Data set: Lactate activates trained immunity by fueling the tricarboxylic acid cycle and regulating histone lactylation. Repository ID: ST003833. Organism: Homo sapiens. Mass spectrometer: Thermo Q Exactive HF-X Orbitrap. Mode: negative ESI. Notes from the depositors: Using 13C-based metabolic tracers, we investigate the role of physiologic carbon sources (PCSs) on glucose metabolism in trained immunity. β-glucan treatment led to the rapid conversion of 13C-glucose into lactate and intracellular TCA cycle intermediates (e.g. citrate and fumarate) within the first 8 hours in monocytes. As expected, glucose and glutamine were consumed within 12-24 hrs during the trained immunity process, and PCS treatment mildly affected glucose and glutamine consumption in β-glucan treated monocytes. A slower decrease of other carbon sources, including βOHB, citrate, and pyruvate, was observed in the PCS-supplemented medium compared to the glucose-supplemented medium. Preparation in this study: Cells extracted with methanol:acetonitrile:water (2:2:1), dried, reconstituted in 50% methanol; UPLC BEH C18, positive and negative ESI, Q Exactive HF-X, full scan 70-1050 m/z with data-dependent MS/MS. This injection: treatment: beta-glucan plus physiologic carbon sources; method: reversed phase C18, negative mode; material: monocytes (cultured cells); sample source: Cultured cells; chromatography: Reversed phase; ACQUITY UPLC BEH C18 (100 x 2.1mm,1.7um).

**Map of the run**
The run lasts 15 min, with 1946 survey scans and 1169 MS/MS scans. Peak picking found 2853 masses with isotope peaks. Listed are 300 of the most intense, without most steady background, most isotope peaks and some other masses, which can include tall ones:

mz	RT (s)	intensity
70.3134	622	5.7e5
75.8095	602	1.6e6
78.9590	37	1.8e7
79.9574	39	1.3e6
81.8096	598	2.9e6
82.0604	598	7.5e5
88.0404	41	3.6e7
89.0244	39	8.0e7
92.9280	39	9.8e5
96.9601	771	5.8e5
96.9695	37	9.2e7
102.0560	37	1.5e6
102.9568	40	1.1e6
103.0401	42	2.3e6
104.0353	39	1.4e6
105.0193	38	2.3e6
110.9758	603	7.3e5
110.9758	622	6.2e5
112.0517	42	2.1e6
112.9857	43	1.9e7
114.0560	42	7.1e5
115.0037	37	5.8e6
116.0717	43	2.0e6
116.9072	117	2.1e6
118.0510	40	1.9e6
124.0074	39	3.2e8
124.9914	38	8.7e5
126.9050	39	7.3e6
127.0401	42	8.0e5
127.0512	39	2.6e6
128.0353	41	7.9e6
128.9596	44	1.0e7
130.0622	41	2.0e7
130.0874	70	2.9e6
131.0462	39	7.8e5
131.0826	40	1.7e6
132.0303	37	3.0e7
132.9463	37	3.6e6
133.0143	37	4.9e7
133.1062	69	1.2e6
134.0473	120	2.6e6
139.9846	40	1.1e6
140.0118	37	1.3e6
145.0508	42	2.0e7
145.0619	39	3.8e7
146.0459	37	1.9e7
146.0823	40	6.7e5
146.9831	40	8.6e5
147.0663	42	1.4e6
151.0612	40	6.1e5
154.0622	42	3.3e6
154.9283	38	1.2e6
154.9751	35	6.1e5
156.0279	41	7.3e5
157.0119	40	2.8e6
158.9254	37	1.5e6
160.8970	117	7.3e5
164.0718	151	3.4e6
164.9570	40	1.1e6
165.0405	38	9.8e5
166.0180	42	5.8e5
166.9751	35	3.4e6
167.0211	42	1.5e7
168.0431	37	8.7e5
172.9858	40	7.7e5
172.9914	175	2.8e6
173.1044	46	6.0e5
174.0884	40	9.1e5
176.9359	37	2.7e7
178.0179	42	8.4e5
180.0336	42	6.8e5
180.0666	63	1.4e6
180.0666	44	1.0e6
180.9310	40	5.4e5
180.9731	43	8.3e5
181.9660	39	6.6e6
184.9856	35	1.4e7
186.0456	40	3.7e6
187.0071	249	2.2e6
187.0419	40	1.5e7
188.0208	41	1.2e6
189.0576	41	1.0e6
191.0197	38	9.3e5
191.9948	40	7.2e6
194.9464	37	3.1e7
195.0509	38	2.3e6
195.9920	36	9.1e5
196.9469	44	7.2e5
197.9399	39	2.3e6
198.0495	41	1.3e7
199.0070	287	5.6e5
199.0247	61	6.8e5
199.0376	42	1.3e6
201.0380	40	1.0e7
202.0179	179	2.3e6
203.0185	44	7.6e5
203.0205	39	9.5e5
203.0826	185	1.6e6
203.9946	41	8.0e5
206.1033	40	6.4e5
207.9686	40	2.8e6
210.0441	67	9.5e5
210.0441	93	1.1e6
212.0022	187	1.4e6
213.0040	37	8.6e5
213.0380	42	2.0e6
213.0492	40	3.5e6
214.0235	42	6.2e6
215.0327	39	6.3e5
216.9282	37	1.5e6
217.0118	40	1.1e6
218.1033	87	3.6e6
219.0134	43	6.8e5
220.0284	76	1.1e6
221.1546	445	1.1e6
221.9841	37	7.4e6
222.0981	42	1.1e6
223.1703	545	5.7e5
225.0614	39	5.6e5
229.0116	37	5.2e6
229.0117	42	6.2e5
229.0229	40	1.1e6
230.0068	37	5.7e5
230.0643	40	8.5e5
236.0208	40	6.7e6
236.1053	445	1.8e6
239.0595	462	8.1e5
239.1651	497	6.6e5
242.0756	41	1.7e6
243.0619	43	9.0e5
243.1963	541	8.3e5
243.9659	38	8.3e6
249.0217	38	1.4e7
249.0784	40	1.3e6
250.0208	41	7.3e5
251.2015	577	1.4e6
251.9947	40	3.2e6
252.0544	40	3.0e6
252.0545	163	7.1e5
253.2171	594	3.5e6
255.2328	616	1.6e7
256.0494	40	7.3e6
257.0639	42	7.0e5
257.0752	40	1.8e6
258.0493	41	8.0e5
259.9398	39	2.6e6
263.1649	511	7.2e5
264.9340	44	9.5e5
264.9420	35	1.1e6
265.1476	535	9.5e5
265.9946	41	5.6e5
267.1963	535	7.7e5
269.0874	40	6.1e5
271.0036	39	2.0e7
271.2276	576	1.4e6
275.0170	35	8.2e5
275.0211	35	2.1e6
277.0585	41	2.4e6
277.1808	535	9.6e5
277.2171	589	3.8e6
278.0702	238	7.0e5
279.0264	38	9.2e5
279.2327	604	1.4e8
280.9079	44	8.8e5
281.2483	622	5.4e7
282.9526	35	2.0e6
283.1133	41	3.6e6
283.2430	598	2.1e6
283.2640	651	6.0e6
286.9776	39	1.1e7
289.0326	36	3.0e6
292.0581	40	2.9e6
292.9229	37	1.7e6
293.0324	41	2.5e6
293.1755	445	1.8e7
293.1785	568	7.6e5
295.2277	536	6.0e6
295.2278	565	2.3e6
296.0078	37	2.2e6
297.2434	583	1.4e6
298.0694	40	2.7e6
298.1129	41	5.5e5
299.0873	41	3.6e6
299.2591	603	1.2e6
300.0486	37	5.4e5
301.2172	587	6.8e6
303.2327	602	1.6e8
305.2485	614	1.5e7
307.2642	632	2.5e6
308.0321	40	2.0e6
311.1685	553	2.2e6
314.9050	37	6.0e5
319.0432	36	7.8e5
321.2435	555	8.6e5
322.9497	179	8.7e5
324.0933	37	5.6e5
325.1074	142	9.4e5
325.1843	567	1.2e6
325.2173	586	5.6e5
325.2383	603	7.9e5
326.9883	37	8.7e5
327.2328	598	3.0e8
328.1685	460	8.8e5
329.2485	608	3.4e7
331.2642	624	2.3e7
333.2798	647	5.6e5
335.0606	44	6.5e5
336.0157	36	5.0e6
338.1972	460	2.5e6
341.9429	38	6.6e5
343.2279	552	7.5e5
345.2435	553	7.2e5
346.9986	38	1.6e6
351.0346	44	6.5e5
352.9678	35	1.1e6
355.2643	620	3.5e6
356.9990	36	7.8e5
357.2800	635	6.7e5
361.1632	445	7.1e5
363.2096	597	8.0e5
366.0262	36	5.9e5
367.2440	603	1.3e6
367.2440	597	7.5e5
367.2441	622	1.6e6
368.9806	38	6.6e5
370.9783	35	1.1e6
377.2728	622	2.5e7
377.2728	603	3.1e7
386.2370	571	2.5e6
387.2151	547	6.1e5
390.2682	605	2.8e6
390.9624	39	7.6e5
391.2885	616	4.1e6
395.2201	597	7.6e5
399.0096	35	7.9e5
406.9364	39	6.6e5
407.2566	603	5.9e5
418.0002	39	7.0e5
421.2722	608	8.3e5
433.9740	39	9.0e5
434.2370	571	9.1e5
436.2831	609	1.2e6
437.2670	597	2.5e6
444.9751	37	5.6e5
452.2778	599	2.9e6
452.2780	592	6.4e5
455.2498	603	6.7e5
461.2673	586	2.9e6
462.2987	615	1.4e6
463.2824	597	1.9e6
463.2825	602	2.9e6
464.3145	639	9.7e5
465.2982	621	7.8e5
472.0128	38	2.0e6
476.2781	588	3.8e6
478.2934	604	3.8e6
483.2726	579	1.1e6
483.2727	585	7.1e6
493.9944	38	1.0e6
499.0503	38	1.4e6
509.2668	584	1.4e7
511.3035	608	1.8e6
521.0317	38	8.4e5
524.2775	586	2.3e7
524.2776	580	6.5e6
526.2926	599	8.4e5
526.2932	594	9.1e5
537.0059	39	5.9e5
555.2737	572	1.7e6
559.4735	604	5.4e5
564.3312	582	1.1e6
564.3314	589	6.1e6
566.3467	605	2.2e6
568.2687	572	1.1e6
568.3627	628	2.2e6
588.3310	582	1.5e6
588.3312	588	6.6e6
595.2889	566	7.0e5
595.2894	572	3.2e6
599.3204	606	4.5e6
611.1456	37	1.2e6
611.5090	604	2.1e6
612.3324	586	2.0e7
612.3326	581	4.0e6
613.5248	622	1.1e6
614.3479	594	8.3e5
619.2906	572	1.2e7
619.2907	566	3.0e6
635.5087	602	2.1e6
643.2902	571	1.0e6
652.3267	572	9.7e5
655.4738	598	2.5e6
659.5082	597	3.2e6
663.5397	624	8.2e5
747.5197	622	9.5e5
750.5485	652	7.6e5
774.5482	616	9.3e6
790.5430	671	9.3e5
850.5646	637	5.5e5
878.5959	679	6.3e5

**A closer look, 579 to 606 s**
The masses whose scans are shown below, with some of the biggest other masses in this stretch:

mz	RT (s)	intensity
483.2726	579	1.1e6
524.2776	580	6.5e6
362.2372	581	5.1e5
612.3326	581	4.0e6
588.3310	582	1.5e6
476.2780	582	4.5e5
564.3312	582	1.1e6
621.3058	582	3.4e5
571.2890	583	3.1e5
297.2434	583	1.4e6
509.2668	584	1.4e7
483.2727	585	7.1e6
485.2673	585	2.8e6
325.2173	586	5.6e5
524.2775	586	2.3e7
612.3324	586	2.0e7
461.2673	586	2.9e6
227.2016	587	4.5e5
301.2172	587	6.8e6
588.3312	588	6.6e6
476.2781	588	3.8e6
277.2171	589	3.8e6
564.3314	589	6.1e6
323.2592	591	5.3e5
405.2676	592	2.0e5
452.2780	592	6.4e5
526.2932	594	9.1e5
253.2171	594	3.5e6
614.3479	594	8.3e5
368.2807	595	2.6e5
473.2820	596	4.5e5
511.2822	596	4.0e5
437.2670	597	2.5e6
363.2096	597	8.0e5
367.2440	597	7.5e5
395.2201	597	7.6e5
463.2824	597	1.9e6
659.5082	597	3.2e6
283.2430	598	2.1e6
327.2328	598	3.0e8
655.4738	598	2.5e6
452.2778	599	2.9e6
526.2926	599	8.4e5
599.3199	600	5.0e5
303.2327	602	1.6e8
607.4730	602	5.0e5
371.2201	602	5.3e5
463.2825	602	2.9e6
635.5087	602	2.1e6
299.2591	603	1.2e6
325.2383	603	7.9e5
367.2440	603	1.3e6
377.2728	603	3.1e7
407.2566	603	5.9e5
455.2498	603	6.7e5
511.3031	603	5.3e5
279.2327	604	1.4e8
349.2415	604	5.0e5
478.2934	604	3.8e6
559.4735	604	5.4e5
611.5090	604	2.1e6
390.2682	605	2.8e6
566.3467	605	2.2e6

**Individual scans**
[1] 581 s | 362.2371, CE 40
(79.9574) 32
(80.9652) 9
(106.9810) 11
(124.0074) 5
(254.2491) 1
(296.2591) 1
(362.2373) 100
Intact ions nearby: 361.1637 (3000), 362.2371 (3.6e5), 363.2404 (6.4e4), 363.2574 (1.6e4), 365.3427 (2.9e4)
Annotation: [M-H]- of C18H37NO4S; probably Tau-C16:0, CCCCCCCCCCCCCCCC(=O)NCCS(=O)(=O)O or a near isomer. Confidence 0.81.
Peak formulas, by exact mass:
80.9652 = HO3S-
106.9810 = C2H3O3S-
124.0074 = C2H6NO3S-
362.2373 = precursor

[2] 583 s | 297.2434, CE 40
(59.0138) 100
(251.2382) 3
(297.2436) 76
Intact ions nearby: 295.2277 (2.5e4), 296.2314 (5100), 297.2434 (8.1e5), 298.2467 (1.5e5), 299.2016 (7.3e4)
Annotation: Ion C18H33O3-, likely [M-H]- of C18H34O3; structure open. Confidence 0.85.
Peak formulas, by exact mass:
59.0138 = C2H3O2-
297.2436 = precursor

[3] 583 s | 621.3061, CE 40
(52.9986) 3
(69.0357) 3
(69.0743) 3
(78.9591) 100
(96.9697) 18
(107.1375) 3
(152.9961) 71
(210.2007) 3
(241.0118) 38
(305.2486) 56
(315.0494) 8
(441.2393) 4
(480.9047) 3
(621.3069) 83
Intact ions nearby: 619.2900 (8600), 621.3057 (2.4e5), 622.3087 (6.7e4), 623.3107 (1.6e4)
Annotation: Level 3: LPI 20:3 | C29H51O12P | [M-H]-.
Peak formulas, by exact mass:
78.9591 = O3P-
96.9697 = H2O4P-
152.9961 = C3H6O5P-
241.0118 = C6H10O8P-
305.2486 = C20H33O2-
315.0494 = C9H16O10P-
621.3069 = precursor

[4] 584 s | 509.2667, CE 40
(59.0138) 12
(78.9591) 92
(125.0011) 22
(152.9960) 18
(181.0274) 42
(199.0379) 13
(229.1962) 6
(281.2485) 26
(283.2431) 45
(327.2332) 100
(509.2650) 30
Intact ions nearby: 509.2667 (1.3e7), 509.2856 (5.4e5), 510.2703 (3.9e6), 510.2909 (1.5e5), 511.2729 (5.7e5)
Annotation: Tentative composition C27H42O7P-. Confidence 0.87.
Peak formulas, by exact mass:
59.0138 = C2H3O2-
78.9591 = O3P-
125.0011 = C2H6O4P-
152.9960 = C3H6O5P-
181.0274 = C5H10O5P-
199.0379 = C5H12O6P-
229.1962 = C17H25-
281.2485 = C18H33O2-
283.2431 = C21H31-
327.2332 = C22H31O2-
509.2650 = precursor

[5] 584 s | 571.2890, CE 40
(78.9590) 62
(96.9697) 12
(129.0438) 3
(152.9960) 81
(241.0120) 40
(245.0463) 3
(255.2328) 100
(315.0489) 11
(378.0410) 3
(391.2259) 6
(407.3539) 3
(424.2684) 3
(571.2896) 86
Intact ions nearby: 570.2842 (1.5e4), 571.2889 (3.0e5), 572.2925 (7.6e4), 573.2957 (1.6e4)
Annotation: Lipid: LPI 16:0 (C25H49O12P, [M-H]-).
Peak formulas, by exact mass:
78.9590 = O3P-
96.9697 = H2O4P-
152.9960 = C3H6O5P-
241.0120 = C6H10O8P-
255.2328 = C16H31O2-
315.0489 = C9H16O10P-
391.2259 = C19H36O6P-
571.2896 = precursor

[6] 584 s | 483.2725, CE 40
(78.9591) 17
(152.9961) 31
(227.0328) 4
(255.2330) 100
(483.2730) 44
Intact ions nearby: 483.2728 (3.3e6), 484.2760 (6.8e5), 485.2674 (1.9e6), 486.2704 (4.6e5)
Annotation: Level 3: LPG 16:0 | C22H45O9P | [M-H]-.
Peak formulas, by exact mass:
78.9591 = O3P-
152.9961 = C3H6O5P-
227.0328 = C6H12O7P-
255.2330 = C16H31O2-
483.2730 = precursor

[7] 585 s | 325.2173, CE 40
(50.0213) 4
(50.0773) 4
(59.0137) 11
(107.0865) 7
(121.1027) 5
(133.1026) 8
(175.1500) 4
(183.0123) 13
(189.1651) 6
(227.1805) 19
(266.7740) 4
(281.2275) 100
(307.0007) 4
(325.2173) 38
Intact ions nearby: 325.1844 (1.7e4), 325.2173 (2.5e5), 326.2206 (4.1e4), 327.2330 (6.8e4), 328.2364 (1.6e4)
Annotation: Ion C22H29O2-, likely [M-H]- of C22H30O2; structure open. Confidence 0.98.
Peak formulas, by exact mass:
59.0137 = C2H3O2-
107.0865 = C8H11-
121.1027 = C9H13-
133.1026 = C10H13-
175.1500 = C13H19-
189.1651 = C14H21-
227.1805 = C17H23- (C5H6O2 lost)
281.2275 = C21H29- (CO2 lost)
325.2173 = precursor

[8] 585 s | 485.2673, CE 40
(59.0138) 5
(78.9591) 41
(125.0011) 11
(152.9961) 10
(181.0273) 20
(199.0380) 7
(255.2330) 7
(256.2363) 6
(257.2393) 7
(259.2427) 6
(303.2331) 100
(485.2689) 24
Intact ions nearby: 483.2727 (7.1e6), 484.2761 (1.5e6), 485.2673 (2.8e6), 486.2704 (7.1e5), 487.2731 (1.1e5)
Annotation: The ion is C25H42O7P-. Confidence 0.98. Likely class: Glycerophospholipids.
Peak formulas, by exact mass:
59.0138 = C2H3O2-
78.9591 = O3P-
125.0011 = C2H6O4P-
152.9961 = C3H6O5P-
181.0273 = C5H10O5P-
199.0380 = C5H12O6P-
255.2330 = C16H31O2-
259.2427 = C19H31-
303.2331 = C20H31O2-
485.2689 = precursor

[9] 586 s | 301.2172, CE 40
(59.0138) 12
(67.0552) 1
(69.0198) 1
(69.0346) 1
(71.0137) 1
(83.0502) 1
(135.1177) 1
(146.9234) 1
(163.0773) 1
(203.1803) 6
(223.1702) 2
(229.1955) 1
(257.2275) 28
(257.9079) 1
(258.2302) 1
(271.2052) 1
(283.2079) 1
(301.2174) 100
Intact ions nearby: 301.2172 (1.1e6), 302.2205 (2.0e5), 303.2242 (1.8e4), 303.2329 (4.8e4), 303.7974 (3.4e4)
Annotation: [M-H]- of FA 20:5, C20H30O2. Confidence 0.91.
Peak formulas, by exact mass:
59.0138 = C2H3O2-
83.0502 = C5H7O-
203.1803 = C15H23- (C5H6O2 lost)
223.1702 = C14H23O2- (C6H6 lost)
257.2275 = C19H29- (CO2 lost)
283.2079 = C20H27O- (H2O lost)
301.2174 = precursor

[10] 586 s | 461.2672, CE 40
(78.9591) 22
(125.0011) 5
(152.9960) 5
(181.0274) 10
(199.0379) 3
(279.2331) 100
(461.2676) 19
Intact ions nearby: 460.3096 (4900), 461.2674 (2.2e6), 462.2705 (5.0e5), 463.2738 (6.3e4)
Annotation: Ion C23H42O7P-, likely [M-H]- of C23H43O7P; structure open. Confidence 0.99.
Structure candidates for C23H43O7P [M-H]-, most likely first:
CCCCCC=CCC=CCCCCCCCC(=O)OCC(O)COP(=O)(O)OCC 50%
CCCCCC=CCC=CCCCCCCCC(=O)OC(CO)COP(=O)(O)OCC (in silico) 4%
other 46%
Peak formulas, by exact mass:
78.9591 = O3P-
125.0011 = C2H6O4P-
152.9960 = C3H6O5P-
181.0274 = C5H10O5P-
279.2331 = C18H31O2-
461.2676 = precursor

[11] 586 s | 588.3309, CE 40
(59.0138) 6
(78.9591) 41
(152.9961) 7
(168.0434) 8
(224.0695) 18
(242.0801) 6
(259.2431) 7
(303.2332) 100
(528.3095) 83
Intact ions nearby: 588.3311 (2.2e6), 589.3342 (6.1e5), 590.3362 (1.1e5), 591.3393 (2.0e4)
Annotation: lysophosphatidylcholine; LPC 20:4; C28H50NO7P; [M+HCOO]-.
Peak formulas, by exact mass:
59.0138 = C2H3O2-
78.9591 = O3P-
152.9961 = C3H6O5P-
168.0434 = C4H11NO4P-
224.0695 = C7H15NO5P-
242.0801 = C7H17NO6P-
259.2431 = C19H31-
303.2332 = C20H31O2-
528.3095 = C27H47NO7P- (C2H4O2 lost)

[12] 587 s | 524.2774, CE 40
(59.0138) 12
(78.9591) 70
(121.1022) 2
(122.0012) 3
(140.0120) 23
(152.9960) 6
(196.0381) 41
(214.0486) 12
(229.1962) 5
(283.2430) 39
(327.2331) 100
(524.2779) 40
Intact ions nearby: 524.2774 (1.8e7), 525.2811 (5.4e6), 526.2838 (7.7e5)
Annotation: Level 3: LPE 22:6 | C27H44NO7P | [M-H]-.
Peak formulas, by exact mass:
59.0138 = C2H3O2-
78.9591 = O3P-
140.0120 = C2H7NO4P-
152.9960 = C3H6O5P-
196.0381 = C5H11NO5P-
214.0486 = C5H13NO6P-
229.1962 = C17H25-
283.2430 = C21H31-
327.2331 = C22H31O2-
524.2779 = precursor

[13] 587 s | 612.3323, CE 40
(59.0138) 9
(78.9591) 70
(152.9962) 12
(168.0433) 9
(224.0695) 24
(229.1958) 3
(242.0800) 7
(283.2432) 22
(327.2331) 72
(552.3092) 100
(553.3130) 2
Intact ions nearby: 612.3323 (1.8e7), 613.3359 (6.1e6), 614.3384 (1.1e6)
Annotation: Level 3: LPC 22:6 | C30H50NO7P | [M+HCOO]-. The chain is known only by its carbons and double bonds.
Peak formulas, by exact mass:
59.0138 = C2H3O2-
78.9591 = O3P-
152.9962 = C3H6O5P-
168.0433 = C4H11NO4P-
224.0695 = C7H15NO5P-
242.0800 = C7H17NO6P-
283.2432 = C21H31-
327.2331 = C22H31O2-
552.3092 = C29H47NO7P- (C2H4O2 lost)

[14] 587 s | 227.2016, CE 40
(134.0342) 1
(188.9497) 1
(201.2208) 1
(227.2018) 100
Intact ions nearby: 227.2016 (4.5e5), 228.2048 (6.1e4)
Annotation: The ion is C14H27O2-.

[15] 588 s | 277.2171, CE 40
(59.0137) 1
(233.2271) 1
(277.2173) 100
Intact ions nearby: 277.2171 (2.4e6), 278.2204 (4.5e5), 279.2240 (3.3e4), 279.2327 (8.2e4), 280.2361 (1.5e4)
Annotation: Ion C18H29O2-, likely [M-H]- of C18H30O2; structure open. Confidence 0.99.
Peak formulas, by exact mass:
59.0137 = C2H3O2-
233.2271 = C17H29- (CO2 lost)
277.2173 = precursor

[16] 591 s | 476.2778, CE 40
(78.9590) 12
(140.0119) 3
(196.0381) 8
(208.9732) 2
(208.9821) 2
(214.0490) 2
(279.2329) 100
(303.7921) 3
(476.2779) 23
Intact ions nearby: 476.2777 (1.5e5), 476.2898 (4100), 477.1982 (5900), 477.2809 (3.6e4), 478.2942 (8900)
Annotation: Level 3: LPE 18:2 | C23H44NO7P | [M-H]-.
Peak formulas, by exact mass:
78.9590 = O3P-
196.0381 = C5H11NO5P-
279.2329 = C18H31O2-
476.2779 = precursor

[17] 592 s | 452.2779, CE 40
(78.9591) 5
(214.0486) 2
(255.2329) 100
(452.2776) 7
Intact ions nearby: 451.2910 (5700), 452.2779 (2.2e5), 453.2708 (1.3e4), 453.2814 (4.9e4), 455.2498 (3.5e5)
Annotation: [M-H]- of LPE 16:0, C21H44NO7P (rule-based lipid annotation).
Peak formulas, by exact mass:
78.9591 = O3P-
255.2329 = C16H31O2-
452.2776 = precursor

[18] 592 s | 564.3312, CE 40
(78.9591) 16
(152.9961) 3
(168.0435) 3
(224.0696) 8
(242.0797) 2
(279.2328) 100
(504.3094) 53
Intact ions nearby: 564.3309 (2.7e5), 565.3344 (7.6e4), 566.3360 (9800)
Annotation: LPC 18:2, C26H50NO7P, [M+HCOO]-; lysophosphatidylcholine by its class-specific fragments.
Peak formulas, by exact mass:
78.9591 = O3P-
224.0696 = C7H15NO5P-
279.2328 = C18H31O2-
504.3094 = C25H47NO7P- (C2H4O2 lost)

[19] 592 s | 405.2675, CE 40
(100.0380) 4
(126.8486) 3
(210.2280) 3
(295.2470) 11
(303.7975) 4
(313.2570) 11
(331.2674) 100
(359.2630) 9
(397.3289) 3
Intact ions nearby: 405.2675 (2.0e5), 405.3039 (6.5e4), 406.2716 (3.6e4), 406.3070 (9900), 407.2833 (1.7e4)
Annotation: Losses from the precursor: C2H2O3 to 331.2674. Candidate ion formulas, none certain: C21H41O5S-, score 0.43.

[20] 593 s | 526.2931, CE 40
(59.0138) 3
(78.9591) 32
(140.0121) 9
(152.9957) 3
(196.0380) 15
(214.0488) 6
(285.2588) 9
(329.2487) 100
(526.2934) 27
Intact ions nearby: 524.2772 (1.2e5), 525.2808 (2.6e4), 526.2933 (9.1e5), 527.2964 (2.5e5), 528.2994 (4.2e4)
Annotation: Fragments are those of a lysophosphatidylethanolamine. Mass fits LPE 22:5, C27H46NO7P, as [M-H]-.
Peak formulas, by exact mass:
78.9591 = O3P-
140.0121 = C2H7NO4P-
196.0380 = C5H11NO5P-
214.0488 = C5H13NO6P-
285.2588 = C21H33-
329.2487 = C22H33O2-
526.2934 = precursor

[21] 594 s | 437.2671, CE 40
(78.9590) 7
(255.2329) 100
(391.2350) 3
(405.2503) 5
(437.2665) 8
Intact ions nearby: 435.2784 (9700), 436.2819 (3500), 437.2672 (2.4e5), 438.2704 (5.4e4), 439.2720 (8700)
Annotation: Ion C21H42O7P-, likely [M-H]- of C21H43O7P; structure open. Confidence 0.97.
Structure candidates for C21H43O7P [M-H]-, most likely first:
CCCCCCCCCCCCCCCC(=O)OCC(O)COP(=O)(O)OCC 50%
CCCCCCCCCCCCCCCC(=O)OCC(O)COP(=O)(OC)OC 10%
CCCCCCCCCCCCCCCC(=O)OC(CO)COP(=O)(O)OCC (in silico) 4%
other 36%
Peak formulas, by exact mass:
78.9590 = O3P-
255.2329 = C16H31O2-
437.2665 = precursor

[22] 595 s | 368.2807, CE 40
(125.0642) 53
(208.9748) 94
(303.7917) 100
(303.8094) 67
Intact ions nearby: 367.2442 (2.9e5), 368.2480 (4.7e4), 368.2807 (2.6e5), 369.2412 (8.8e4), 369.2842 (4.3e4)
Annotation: Tentative composition C21H38NO4-. Some main peaks are unassigned, so the spectrum may be mixed.

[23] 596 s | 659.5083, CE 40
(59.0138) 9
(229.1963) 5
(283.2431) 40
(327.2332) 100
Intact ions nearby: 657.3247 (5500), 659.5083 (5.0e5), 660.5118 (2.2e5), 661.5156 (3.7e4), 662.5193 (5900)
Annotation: Candidate ion formulas, none certain: C37H71O9-, score 0.60. The first would be C37H72O9 as [M-H]-. Assuming C37H71O9-: assigned ions: 327.2332 C22H31O2-, 283.2431 C21H31-, 229.1963 C17H25-, 59.0138 C2H3O2-.

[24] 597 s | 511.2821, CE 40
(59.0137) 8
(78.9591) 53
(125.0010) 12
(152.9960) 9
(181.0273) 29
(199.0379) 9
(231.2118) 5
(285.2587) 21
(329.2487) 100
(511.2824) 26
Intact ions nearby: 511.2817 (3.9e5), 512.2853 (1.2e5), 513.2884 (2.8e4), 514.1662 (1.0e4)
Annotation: Candidate ion formulas, none certain: C27H44O7P-, score 0.87. The first would be C27H45O7P as [M-H]-. Assuming C27H44O7P-: assigned ions: 329.2487 C22H33O2-, 285.2587 C21H33-, 231.2118 C17H27-, 199.0379 C5H12O6P-, 181.0273 C5H10O5P-, 152.9960 C3H6O5P-, 125.0010 C2H6O4P-, 78.9591 O3P-, 59.0137 C2H3O2-.

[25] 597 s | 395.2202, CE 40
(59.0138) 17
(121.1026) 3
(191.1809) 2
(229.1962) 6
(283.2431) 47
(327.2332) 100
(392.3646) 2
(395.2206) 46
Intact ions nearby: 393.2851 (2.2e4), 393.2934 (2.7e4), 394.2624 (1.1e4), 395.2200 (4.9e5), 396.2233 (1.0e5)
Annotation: Ion C23H32NaO4-, likely [M-H+HCOONa]- of C22H32O2; structure open. This ion alone may not settle the call. Confidence 0.72.
Peak formulas, by exact mass:
59.0138 = C2H3O2-
229.1962 = C17H25-
283.2431 = C21H31-
327.2332 = C22H31O2- (CHNaO2 lost)
395.2206 = precursor

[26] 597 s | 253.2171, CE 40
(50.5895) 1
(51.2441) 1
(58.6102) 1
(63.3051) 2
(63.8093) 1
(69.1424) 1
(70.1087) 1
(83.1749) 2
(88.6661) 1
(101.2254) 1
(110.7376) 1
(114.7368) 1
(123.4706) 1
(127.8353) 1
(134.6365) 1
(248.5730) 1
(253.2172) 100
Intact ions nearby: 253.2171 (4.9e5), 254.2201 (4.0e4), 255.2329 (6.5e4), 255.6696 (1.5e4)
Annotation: The ion is C16H29O2-. This scan alone may not settle the call.

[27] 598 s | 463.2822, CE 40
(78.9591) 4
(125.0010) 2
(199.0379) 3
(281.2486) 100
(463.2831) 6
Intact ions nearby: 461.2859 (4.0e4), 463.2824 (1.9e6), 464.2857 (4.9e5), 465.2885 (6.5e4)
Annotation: Ion C23H44O7P-, likely [M-H]- of C23H45O7P; structure open. Confidence 0.99.
Structure candidates for C23H45O7P [M-H]-, most likely first:
CCCCCCCCC=CCCCCCCCC(=O)OCC(O)COP(=O)(O)OCC 49%
CCCCCCCCC=CCCCCCCCC(=O)OC(CO)COP(=O)(O)OCC (in silico) 5%
other 46%
Peak formulas, by exact mass:
78.9591 = O3P-
281.2486 = C18H33O2-
463.2831 = precursor

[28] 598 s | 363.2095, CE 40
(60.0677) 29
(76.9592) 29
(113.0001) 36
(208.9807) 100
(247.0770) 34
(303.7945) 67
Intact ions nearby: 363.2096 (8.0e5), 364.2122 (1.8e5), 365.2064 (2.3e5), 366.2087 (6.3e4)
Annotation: Comes out with scan 25, and together they fit one molecule, C22H32O2, as [M-H+HCOONa]- there and [M+Cl]- here. That would make the ion C22H32ClO2-.

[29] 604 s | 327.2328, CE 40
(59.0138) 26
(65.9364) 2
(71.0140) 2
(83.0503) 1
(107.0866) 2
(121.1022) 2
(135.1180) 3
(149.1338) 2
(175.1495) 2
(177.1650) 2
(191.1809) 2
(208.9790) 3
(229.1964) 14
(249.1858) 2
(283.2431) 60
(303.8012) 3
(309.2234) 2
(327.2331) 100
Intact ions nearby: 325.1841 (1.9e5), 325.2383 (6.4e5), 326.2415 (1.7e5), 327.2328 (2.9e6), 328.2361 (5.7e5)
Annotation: Elutes with scan 25, and the two masses fit one molecule, C22H32O2, as [M-H+HCOONa]- there and [M-H]- here. [M-H]- of FA 22:6, C22H32O2; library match, given at the level the spectrum supports. The chain is known only by its carbons and double bonds.
Peak formulas, by exact mass:
59.0138 = C2H3O2-
71.0140 = C3H3O2-
83.0503 = C5H7O-
107.0866 = C8H11-
121.1022 = C9H13-
135.1180 = C10H15-
149.1338 = C11H17-
175.1495 = C13H19-
177.1650 = C13H21-
191.1809 = C14H23-
229.1964 = C17H25- (C5H6O2 lost)
249.1858 = C16H25O2- (C6H6 lost)
283.2431 = C21H31- (CO2 lost)
309.2234 = C22H29O- (H2O lost)
327.2331 = precursor

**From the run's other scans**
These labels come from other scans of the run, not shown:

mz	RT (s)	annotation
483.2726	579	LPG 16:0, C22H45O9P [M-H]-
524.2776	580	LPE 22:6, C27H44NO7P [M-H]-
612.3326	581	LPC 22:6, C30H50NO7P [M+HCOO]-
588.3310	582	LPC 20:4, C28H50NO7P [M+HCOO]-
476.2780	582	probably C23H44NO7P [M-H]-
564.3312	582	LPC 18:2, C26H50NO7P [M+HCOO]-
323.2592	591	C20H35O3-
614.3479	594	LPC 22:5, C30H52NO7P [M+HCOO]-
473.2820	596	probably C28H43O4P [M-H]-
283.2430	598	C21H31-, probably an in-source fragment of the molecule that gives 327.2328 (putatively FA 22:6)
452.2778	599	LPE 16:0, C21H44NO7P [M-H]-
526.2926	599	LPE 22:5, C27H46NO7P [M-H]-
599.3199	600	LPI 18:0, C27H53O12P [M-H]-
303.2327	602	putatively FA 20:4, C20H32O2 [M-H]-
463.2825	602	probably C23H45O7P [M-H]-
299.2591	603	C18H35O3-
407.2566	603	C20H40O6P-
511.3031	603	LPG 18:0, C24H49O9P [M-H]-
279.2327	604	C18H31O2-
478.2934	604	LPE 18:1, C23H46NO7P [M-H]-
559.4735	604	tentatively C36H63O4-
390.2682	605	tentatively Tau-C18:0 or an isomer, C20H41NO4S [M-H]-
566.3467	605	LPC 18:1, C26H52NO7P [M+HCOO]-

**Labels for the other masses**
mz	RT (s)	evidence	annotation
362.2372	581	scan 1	likely Tau-C16:0 or an isomer, C18H37NO4S [M-H]-
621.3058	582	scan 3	LPI 20:3, C29H51O12P [M-H]-
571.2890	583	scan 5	LPI 16:0, C25H49O12P [M-H]-
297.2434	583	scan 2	probably C18H34O3 [M-H]-
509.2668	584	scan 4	tentatively C27H42O7P-
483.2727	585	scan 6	LPG 16:0, C22H45O9P [M-H]-
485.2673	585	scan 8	C25H42O7P-
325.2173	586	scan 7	probably C22H30O2 [M-H]-
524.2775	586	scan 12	LPE 22:6, C27H44NO7P [M-H]-
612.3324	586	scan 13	LPC 22:6, C30H50NO7P [M+HCOO]-
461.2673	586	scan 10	probably C23H43O7P [M-H]-
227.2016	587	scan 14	probably C14H27O2-
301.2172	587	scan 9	FA 20:5, C20H30O2 [M-H]-
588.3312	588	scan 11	LPC 20:4, C28H50NO7P [M+HCOO]-
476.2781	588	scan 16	LPE 18:2, C23H44NO7P [M-H]-
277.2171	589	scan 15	probably C18H30O2 [M-H]-
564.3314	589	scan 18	LPC 18:2, C26H50NO7P [M+HCOO]-
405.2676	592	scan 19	unknown
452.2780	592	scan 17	LPE 16:0, C21H44NO7P [M-H]-
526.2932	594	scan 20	LPE 22:5, C27H46NO7P [M-H]-
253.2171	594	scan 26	probably C16H29O2-
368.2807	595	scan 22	tentatively C21H38NO4- (the spectrum may be mixed)
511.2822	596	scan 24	unknown
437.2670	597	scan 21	probably C21H43O7P [M-H]-
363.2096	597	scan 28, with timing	probably [M+Cl]- of the molecule that gives 327.2328 (putatively FA 22:6)
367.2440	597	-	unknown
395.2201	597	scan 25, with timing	probably [M-H+HCOONa]- of the molecule that gives 327.2328 (putatively FA 22:6)
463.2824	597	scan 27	probably C23H45O7P [M-H]-
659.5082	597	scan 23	unknown
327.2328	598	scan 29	putatively FA 22:6, C22H32O2 [M-H]-
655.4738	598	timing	probably [2M-H]- of the molecule that gives 327.2328 (putatively FA 22:6)
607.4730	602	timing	probably [2M-H]- of the molecule that gives 303.2327 (putatively FA 20:4)
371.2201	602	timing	probably [M-H+HCOONa]- of the molecule that gives 303.2327 (putatively FA 20:4)
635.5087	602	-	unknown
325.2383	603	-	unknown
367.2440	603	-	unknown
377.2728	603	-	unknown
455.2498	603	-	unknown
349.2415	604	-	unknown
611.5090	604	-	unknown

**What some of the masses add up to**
- At 598 s, 5 masses probably come from one molecule, putatively FA 22:6 (C22H32O2): 327.2328 [M-H]-, 363.2096 [M+Cl]-, 395.2201 [M-H+HCOONa]-, 655.4738 [2M-H]- and 283.2430 fragment.
- At 602 s, 3 masses probably come from one molecule, putatively FA 20:4 (C20H32O2): 303.2327 [M-H]-, 371.2201 [M-H+HCOONa]- and 607.4730 [2M-H]-.